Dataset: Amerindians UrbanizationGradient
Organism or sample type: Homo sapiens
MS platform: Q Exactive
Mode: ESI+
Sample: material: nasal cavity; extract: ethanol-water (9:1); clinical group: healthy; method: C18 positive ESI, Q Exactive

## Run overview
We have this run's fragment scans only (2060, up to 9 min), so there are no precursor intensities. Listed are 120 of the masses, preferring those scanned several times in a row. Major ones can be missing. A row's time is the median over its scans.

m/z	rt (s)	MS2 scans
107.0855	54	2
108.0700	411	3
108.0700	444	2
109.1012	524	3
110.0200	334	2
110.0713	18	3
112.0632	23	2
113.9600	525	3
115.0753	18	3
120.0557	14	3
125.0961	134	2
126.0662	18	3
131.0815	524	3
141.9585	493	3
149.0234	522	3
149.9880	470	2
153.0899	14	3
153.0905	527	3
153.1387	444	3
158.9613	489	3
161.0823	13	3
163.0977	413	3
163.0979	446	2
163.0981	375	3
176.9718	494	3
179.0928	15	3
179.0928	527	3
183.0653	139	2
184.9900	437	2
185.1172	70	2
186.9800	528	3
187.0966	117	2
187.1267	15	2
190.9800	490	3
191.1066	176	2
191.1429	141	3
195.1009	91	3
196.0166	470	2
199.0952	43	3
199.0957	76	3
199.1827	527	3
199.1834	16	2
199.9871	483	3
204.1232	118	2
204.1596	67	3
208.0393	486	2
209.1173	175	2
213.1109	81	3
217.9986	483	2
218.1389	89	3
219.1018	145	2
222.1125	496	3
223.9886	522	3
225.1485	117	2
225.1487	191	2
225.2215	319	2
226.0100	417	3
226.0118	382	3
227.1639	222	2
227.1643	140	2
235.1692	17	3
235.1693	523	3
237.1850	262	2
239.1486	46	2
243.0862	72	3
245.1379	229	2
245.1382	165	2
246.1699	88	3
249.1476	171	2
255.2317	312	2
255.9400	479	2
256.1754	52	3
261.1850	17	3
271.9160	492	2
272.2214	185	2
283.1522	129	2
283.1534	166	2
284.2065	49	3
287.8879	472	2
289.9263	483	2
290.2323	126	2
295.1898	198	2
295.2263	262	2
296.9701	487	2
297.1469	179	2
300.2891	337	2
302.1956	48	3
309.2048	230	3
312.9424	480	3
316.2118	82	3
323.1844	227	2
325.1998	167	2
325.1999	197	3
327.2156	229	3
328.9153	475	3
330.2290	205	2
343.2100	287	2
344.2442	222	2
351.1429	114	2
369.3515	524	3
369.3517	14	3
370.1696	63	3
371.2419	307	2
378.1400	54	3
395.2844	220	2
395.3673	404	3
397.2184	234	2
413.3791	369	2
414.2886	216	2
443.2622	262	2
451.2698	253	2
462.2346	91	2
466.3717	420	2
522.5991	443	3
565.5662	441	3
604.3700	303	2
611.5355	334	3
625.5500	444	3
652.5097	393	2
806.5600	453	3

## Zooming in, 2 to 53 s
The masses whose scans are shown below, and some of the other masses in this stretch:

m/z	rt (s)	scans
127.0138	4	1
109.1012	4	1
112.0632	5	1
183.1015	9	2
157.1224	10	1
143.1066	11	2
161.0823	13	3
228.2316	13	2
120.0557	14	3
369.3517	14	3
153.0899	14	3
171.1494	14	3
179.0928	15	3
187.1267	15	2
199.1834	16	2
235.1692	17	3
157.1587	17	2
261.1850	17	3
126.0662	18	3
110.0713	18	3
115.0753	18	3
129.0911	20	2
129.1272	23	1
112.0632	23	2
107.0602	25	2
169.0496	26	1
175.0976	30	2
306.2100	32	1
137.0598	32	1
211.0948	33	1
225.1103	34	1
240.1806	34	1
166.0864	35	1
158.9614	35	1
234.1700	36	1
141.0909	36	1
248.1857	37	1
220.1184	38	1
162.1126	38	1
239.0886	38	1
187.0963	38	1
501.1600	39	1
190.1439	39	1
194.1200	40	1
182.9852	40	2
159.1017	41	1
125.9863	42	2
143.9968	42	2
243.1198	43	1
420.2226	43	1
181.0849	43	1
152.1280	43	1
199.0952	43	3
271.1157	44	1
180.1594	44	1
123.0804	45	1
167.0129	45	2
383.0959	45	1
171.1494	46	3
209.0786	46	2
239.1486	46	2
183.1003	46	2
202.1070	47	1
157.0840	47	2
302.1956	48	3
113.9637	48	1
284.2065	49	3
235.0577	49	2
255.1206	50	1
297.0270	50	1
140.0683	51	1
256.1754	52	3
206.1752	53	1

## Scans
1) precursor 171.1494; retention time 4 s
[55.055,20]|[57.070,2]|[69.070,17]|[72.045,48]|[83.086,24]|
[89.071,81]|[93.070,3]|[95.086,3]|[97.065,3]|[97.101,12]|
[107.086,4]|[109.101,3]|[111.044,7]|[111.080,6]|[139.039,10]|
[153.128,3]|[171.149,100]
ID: Ion C9H19N2O+, likely [M+H]+ of C9H18N2O; structure open. Confidence 0.89.
Peaks: 55.055 C4H7+ | 69.070 C5H9+ | 72.045 C3H6NO+ | 83.086 C6H11+ | 89.071 C3H9N2O+ | 97.101 C7H13+ | 107.086 C8H11+ | 111.080 C7H11O+ | 171.149 C9H19N2O+ precursor
Chance of each structure for C9H18N2O [M+H]+: 3-Cyclohexyl-1,1-dimethylurea, CN(C)C(=O)NC1CCCCC1 (0.31) | something else (0.69)

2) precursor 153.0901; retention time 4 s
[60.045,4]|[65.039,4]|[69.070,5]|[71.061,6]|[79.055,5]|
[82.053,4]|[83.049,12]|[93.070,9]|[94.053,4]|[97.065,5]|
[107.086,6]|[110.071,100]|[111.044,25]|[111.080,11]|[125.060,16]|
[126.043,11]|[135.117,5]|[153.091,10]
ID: Ion C9H13O2+, likely [M+H]+ of C9H12O2; structure open.

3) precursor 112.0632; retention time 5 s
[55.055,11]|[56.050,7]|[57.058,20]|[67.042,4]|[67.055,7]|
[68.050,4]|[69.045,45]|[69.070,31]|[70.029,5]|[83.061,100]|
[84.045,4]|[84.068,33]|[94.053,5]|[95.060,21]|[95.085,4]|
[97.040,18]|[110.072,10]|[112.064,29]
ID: Mass differences fit CO to 84.068. By mass alone: 97.040 C4H5N2O+, 95.060 C5H7N2+, 83.061 C4H7N2+, 69.045 C3H5N2+, 67.055 C5H7+, 56.050 C3H6N+, 55.055 C4H7+.

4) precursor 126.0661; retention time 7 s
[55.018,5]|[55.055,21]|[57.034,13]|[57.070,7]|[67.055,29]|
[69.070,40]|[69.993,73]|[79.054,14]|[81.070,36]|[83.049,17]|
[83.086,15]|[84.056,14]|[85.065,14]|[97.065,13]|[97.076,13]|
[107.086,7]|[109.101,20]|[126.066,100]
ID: The ion is C5H8N3O+. A better scan would help confirm this.

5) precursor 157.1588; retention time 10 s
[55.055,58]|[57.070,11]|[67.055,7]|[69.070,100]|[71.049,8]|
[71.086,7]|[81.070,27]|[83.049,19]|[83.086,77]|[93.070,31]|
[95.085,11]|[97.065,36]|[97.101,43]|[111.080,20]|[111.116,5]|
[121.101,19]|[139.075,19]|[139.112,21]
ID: Ion C10H21O+, likely [M+H]+ of C10H20O; structure open. Confidence 1.00.
Peaks: 55.055 C4H7+ | 57.070 C4H9+ | 67.055 C5H7+ | 69.070 C5H9+ | 71.049 C4H7O+ | 71.086 C5H11+ | 81.070 C6H9+ | 83.086 C6H11+ | 95.085 C7H11+ | 97.101 C7H13+ | 111.116 C8H15+

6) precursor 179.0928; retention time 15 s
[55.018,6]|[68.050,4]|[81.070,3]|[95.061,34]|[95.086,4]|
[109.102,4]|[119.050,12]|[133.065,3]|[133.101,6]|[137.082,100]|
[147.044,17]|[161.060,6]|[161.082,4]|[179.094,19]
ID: Ion C8H11N4O+, likely [M+H]+ of C8H10N4O; structure open. A better scan would help confirm this. Confidence 0.85.
Peaks: 55.018 C3H3O+ | 95.061 C5H7N2+ | 137.082 C6H9N4+ | 179.094 C8H11N4O+ precursor

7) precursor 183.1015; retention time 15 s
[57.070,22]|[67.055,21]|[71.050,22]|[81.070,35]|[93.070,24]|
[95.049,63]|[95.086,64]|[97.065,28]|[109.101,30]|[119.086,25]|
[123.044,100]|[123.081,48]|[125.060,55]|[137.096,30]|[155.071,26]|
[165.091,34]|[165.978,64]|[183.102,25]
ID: Ion C10H15O3+, likely [M+H]+ of C10H14O3; structure open. Confidence 0.87.
Peaks: 57.070 C4H9+ | 67.055 C5H7+ | 71.050 C4H7O+ | 81.070 C6H9+ | 93.070 C7H9+ | 95.049 C6H7O+ | 95.086 C7H11+ | 97.065 C6H9O+ | 109.101 C8H13+ | 119.086 C9H11+ | 123.044 C7H7O2+ | 125.060 C7H9O2+ | 137.096 C9H13O+ | 155.071 C8H11O3+ | 165.091 C10H13O2+ | 183.102 C10H15O3+ precursor

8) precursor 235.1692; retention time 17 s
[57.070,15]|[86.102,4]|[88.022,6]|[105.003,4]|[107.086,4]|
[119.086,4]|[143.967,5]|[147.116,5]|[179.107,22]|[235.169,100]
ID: Tentatively 3,5-Ditert-butyl-4-hydroxybenzaldehyde, CC(C)(C)c1cc(C=O)cc(C(C)(C)C)c1O (C15H22O2, [M+H]+). Confidence 0.52.
Peaks: 57.070 C4H9+ | 107.086 C8H11+ | 119.086 C9H11+ | 147.116 C11H15+ | 179.107 C11H15O2+ | 235.169 C15H23O2+ precursor
Chance of each structure for C15H22O2 [M+H]+: 3,5-Ditert-butyl-4-hydroxybenzaldehyde, CC(C)(C)c1cc(C=O)cc(C(C)(C)C)c1O (0.52) | 4-(4-tert-butylphenyl)-2-methylbutanoic acid, CC(CCc1ccc(C(C)(C)C)cc1)C(=O)O (0.11) | 3,5-Di-tert-butylsalicylaldehyde, CC(C)(C)c1cc(C=O)c(O)c(C(C)(C)C)c1 (0.04) | something else (0.33)

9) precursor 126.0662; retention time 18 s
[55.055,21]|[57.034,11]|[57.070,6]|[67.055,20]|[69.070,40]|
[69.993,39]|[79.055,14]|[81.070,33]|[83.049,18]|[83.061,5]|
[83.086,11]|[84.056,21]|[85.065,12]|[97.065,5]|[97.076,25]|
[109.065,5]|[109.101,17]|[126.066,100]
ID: The ion is C5H8N3O+. A better scan would help confirm this.

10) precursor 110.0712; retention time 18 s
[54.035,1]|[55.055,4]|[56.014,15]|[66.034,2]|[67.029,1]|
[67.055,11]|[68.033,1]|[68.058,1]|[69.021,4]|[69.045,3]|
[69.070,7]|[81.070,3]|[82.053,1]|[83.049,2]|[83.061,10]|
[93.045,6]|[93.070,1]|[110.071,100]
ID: Ion C5H8N3+, likely [M+H]+ of C5H7N3; structure open.

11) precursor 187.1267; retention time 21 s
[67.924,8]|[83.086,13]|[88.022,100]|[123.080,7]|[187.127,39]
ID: Ion C9H19N2S+, likely [M+H]+ of C9H18N2S; structure open. Confidence 0.83.
Peaks: 83.086 C6H11+ | 88.022 C3H6NS+ | 187.127 C9H19N2S+ precursor
Chance of each structure for C9H18N2S [M+H]+: 3-cyclohexyl-1,1-dimethylthiourea, CN(C)C(=S)NC1CCCCC1 (0.08) | 3-butyl-2,3,6,7-tetrahydro-1,4-thiazepin-5-amine, CCCCC1CSCCC(N)=N1 (0.04) | CSCC(N)=NC1CCCCC1 (in silico) (0.04) | something else (0.84)

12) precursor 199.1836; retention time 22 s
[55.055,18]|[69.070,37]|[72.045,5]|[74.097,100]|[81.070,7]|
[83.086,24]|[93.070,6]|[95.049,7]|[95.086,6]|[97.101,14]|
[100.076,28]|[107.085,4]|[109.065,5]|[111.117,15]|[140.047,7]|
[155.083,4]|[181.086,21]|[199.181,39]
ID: No confident match or formula.

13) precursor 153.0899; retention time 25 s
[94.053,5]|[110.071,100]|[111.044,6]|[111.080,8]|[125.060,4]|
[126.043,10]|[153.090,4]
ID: Ion C9H13O2+, likely [M+H]+ of C9H12O2; structure open.

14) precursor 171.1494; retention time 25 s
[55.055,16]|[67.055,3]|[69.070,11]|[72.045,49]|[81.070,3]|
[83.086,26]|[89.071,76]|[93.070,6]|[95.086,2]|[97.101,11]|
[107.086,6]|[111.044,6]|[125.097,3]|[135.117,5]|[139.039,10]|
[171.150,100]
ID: Ion C9H19N2O+, likely [M+H]+ of C9H18N2O; structure open. Confidence 0.89.
Peaks: 55.055 C4H7+ | 67.055 C5H7+ | 69.070 C5H9+ | 72.045 C3H6NO+ | 81.070 C6H9+ | 83.086 C6H11+ | 89.071 C3H9N2O+ | 93.070 C7H9+ | 97.101 C7H13+ | 107.086 C8H11+ | 171.150 C9H19N2O+ precursor
Chance of each structure for C9H18N2O [M+H]+: 3-Cyclohexyl-1,1-dimethylurea, CN(C)C(=O)NC1CCCCC1 (0.31) | something else (0.69)

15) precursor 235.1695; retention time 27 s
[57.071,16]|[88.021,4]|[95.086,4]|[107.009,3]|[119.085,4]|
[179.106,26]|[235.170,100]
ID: [M+H]+ of C15H22O2; a weak lead is 3,5-Ditert-butyl-4-hydroxybenzaldehyde, CC(C)(C)c1cc(C=O)cc(C(C)(C)C)c1O or something close to it. Confidence 0.57.
Peaks: 57.071 C4H9+ | 95.086 C7H11+ | 119.085 C9H11+ | 179.106 C11H15O2+ | 235.170 C15H23O2+ precursor
Chance of each structure for C15H22O2 [M+H]+: 3,5-Ditert-butyl-4-hydroxybenzaldehyde, CC(C)(C)c1cc(C=O)cc(C(C)(C)C)c1O (0.43) | 3,5-Di-tert-butylsalicylaldehyde, CC(C)(C)c1cc(C=O)c(O)c(C(C)(C)C)c1 (0.06) | something else (0.51)

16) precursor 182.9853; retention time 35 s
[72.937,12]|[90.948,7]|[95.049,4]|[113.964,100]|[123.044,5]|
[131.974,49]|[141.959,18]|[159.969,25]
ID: Likely inorganic or metal-containing ion. Confidence 0.80.

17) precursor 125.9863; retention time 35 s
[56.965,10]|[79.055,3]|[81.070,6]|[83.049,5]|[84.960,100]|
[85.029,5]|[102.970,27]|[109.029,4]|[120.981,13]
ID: Likely calcium adduct ion: CaC3H4NO2+. Confidence 0.65.

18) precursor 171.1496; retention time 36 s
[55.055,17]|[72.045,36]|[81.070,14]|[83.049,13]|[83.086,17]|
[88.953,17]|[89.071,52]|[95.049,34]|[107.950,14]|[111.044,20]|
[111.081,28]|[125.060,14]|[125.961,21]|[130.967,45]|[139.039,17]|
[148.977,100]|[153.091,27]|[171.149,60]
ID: Best ion formula, uncertain: C9H19N2O+. Some main peaks are unassigned, so the spectrum may be mixed.

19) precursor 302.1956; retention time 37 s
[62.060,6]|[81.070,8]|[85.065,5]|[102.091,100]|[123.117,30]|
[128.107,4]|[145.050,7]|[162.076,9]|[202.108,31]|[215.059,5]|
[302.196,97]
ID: [M+H]+ of C15H27NO5; a weak lead is CC1(C)CC(OC(=O)CCC(=O)O)CC(C)(C)N1CCO or something close to it. Confidence 0.51.
Peaks: 62.060 C2H8NO+ | 81.070 C6H9+ | 85.065 C5H9O+ | 102.091 C5H12NO+ | 123.117 C9H15+ | 128.107 C7H14NO+ | 145.050 C6H9O4+ | 162.076 C6H12NO4+ | 202.108 C9H16NO4+ | 302.196 C15H28NO5+ precursor

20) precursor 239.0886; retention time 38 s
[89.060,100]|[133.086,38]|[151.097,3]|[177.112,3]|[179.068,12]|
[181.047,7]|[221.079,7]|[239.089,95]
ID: Ion C10H16NaO5+, likely [M+Na]+ of C10H16O5; structure open. Confidence 0.93.
Peaks: 89.060 C4H9O2+ | 179.068 C8H12NaO3+ | 181.047 C7H10NaO4+ | 221.079 C10H14NaO4+ | 239.089 C10H16NaO5+ precursor

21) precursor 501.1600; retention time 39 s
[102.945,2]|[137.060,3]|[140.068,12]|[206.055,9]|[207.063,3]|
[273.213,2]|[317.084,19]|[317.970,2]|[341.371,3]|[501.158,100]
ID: Ion C20H30NaO13+, likely [M+Na]+ of C20H30O13; structure open. Confidence 0.94. Likely class: Organooxygen compounds.
Peaks: 137.060 C8H9O2+ | 206.055 C9H11NaO4+• | 207.063 C9H12NaO4+ | 317.084 C11H18NaO9+ | 501.158 C20H30NaO13+ precursor

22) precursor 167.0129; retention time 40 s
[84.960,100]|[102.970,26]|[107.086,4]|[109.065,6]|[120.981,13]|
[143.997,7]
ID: Likely inorganic or metal-containing ion. Confidence 0.80.

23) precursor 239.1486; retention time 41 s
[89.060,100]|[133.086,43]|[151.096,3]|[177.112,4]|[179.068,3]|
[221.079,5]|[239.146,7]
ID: The ion is C10H23O6+. Confidence 1.00. Likely class: Organooxygen compounds. Possibly formed in the source.
Peaks: 89.060 C4H9O2+ | 177.112 C8H17O4+

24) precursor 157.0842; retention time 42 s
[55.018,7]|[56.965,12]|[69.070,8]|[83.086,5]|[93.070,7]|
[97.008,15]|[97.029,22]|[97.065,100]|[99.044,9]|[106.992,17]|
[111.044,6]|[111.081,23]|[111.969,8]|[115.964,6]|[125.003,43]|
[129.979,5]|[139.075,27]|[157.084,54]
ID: Best ion formula, uncertain: C6H14NaO3+. A better scan would help confirm this.

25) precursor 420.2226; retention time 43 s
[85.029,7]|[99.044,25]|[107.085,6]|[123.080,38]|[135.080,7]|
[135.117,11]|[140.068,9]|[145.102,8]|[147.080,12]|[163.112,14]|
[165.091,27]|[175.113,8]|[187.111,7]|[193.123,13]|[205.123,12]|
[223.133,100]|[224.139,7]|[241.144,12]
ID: Ion C19H34NO9+, likely [M+NH4]+ of C19H30O9; structure open. Confidence 0.92.
Peaks: 85.029 C4H5O2+ | 99.044 C5H7O2+ | 107.085 C8H11+ | 135.080 C9H11O+ | 135.117 C10H15+ | 145.102 C11H13+ | 147.080 C10H11O+ | 163.112 C11H15O+ | 165.091 C10H13O2+ | 175.113 C12H15O+ | 187.111 C13H15O+ | 193.123 C12H17O2+ | 205.123 C13H17O2+ | 223.133 C13H19O3+ | 241.144 C13H21O4+

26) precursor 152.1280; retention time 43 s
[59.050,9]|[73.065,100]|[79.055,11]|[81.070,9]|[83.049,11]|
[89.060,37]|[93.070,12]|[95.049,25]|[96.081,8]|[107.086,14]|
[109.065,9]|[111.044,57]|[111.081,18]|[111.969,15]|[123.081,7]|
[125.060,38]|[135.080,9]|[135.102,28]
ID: Tentatively 2-(2-Ethoxyethoxy)ethanol, CCOCCOCCO (C6H14O3, [M+NH4]+).

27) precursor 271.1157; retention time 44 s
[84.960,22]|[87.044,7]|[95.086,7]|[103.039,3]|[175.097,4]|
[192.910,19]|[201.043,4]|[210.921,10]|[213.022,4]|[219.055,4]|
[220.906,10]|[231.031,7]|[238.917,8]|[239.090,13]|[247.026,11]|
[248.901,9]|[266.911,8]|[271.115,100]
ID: Best ion formula, uncertain: C11H20NaO6+. A better scan would help confirm this.

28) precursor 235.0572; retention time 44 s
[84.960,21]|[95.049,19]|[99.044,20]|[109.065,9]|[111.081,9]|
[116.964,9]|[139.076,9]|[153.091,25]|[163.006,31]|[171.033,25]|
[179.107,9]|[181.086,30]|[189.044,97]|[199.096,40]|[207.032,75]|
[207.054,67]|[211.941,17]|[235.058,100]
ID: Best ion formula, uncertain: C10H12NaO5+. A better scan would help confirm this. Some main peaks are unassigned, so the spectrum may be mixed.

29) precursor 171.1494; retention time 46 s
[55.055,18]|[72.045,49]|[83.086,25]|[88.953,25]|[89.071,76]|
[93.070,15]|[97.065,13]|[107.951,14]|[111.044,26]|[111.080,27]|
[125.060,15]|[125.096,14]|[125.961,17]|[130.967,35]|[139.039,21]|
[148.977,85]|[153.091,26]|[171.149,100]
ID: Best ion formula, uncertain: C9H19N2O+.

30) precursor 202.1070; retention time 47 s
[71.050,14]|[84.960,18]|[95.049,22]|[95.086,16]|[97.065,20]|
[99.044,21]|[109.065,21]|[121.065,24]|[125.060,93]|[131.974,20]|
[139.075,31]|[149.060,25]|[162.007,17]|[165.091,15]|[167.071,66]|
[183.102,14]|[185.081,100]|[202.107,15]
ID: The ion is C9H16NO4+. Confidence 1.00.
Peaks: 71.050 C4H7O+ | 95.049 C6H7O+ | 95.086 C7H11+ | 97.065 C6H9O+ | 99.044 C5H7O2+ | 109.065 C7H9O+ | 121.065 C8H9O+ | 125.060 C7H9O2+ | 139.075 C8H11O2+ | 149.060 C9H9O2+ | 167.071 C9H11O3+ | 185.081 C9H13O4+ | 202.107 C9H16NO4+ precursor

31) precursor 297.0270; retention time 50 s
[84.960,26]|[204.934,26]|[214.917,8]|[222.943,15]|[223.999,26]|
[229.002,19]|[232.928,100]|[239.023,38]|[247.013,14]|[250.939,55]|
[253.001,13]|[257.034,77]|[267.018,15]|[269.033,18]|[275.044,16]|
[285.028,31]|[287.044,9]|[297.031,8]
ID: Likely metal adduct ion. Confidence 0.55.

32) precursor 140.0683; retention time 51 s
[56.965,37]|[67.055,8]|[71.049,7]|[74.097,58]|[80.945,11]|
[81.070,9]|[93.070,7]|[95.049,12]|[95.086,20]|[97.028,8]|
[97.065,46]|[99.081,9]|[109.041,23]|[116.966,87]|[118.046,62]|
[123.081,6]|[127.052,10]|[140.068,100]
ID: Best ion formula, uncertain: C5H11NNaO2+. The call may need more than this one scan. Some main peaks are unassigned, so the spectrum may be mixed.

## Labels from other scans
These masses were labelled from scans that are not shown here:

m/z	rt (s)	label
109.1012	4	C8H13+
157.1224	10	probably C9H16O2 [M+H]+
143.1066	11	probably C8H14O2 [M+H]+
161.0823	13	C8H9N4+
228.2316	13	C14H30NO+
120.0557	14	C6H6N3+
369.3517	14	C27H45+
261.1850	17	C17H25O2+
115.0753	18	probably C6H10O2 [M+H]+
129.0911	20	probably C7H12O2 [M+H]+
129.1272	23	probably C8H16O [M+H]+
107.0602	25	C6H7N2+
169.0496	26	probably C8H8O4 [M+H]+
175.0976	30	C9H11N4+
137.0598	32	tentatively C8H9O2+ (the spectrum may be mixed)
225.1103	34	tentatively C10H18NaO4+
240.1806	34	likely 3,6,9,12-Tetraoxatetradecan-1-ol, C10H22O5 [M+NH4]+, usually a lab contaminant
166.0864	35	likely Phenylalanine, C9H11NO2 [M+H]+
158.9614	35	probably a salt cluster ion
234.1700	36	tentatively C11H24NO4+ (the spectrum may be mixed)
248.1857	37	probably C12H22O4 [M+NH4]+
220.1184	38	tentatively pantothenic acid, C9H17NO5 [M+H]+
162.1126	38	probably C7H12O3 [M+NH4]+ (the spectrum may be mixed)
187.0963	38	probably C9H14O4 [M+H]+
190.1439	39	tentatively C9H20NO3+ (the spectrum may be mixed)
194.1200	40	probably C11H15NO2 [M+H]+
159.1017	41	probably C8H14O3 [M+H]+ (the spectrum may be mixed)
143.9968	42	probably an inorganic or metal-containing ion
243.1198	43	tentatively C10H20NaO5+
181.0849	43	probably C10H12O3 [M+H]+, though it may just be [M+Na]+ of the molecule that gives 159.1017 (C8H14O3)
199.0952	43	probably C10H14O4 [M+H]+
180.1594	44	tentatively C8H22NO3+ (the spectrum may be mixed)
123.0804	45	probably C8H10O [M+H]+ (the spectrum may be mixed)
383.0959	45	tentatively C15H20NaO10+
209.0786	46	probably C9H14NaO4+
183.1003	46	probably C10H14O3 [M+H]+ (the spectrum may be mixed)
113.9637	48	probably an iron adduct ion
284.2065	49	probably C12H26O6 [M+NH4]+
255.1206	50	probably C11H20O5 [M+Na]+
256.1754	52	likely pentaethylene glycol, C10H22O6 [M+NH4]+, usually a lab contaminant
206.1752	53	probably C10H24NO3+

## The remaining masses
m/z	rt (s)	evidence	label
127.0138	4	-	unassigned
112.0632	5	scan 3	unassigned
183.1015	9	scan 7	probably C10H14O3 [M+H]+
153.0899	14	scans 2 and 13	probably C9H12O2 [M+H]+
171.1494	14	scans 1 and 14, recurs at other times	probably C9H18N2O [M+H]+ (perhaps background, or a peak's tail)
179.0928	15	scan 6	probably C8H10N4O [M+H]+
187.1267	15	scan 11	probably C9H18N2S [M+H]+
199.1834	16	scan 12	unassigned
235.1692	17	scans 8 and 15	tentatively 3,5-Ditert-butyl-4-hydroxybenzaldehyde, C15H22O2 [M+H]+, usually a lab contaminant
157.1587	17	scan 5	probably C10H20O [M+H]+
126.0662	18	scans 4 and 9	probably C5H8N3O+
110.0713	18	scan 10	probably C5H7N3 [M+H]+
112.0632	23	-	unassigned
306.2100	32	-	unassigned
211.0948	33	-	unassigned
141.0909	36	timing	probably [M+H-H2O]+ of the molecule that gives 159.1017 (C8H14O3)
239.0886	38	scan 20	probably C10H16O5 [M+Na]+
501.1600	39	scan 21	probably C20H30O13 [M+Na]+
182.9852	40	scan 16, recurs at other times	probably an inorganic or metal-containing ion (perhaps background, or a peak's tail)
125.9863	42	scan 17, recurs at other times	probably a calcium adduct ion (perhaps background, or a peak's tail)
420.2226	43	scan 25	probably C19H30O9 [M+NH4]+
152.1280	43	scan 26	tentatively 2-(2-Ethoxyethoxy)ethanol, C6H14O3 [M+NH4]+, usually a lab contaminant
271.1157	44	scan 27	tentatively C11H20NaO6+
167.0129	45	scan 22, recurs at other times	probably an inorganic or metal-containing ion (perhaps background, or a peak's tail)
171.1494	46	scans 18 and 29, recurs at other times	tentatively C9H19N2O+ (the spectrum may be mixed) (perhaps background, or a peak's tail)
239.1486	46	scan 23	C10H23O6+
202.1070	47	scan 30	C9H16NO4+
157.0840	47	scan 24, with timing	probably [M+Na]+ of the molecule that gives 152.1280 (tentatively 2-(2-Ethoxyethoxy)ethanol), usually a lab contaminant
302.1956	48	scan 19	tentatively CC1(C)CC(OC(=O)CCC(=O)O)CC(C)(C)N1CCO or an isomer, C15H27NO5 [M+H]+, usually a lab contaminant
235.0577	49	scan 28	tentatively C10H12NaO5+ (the spectrum may be mixed)
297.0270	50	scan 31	probably a metal adduct ion
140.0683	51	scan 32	tentatively C5H11NNaO2+ (the spectrum may be mixed)

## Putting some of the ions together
- At 41 s, 2 masses probably come from one molecule, C8H14O3: 159.1017 [M+H]+ and 141.0909 [M+H-H2O]+.
- At 43 s, 2 masses probably come from one molecule, tentatively 2-(2-Ethoxyethoxy)ethanol (C6H14O3), usually a lab contaminant: 152.1280 [M+NH4]+ and 157.0840 [M+Na]+.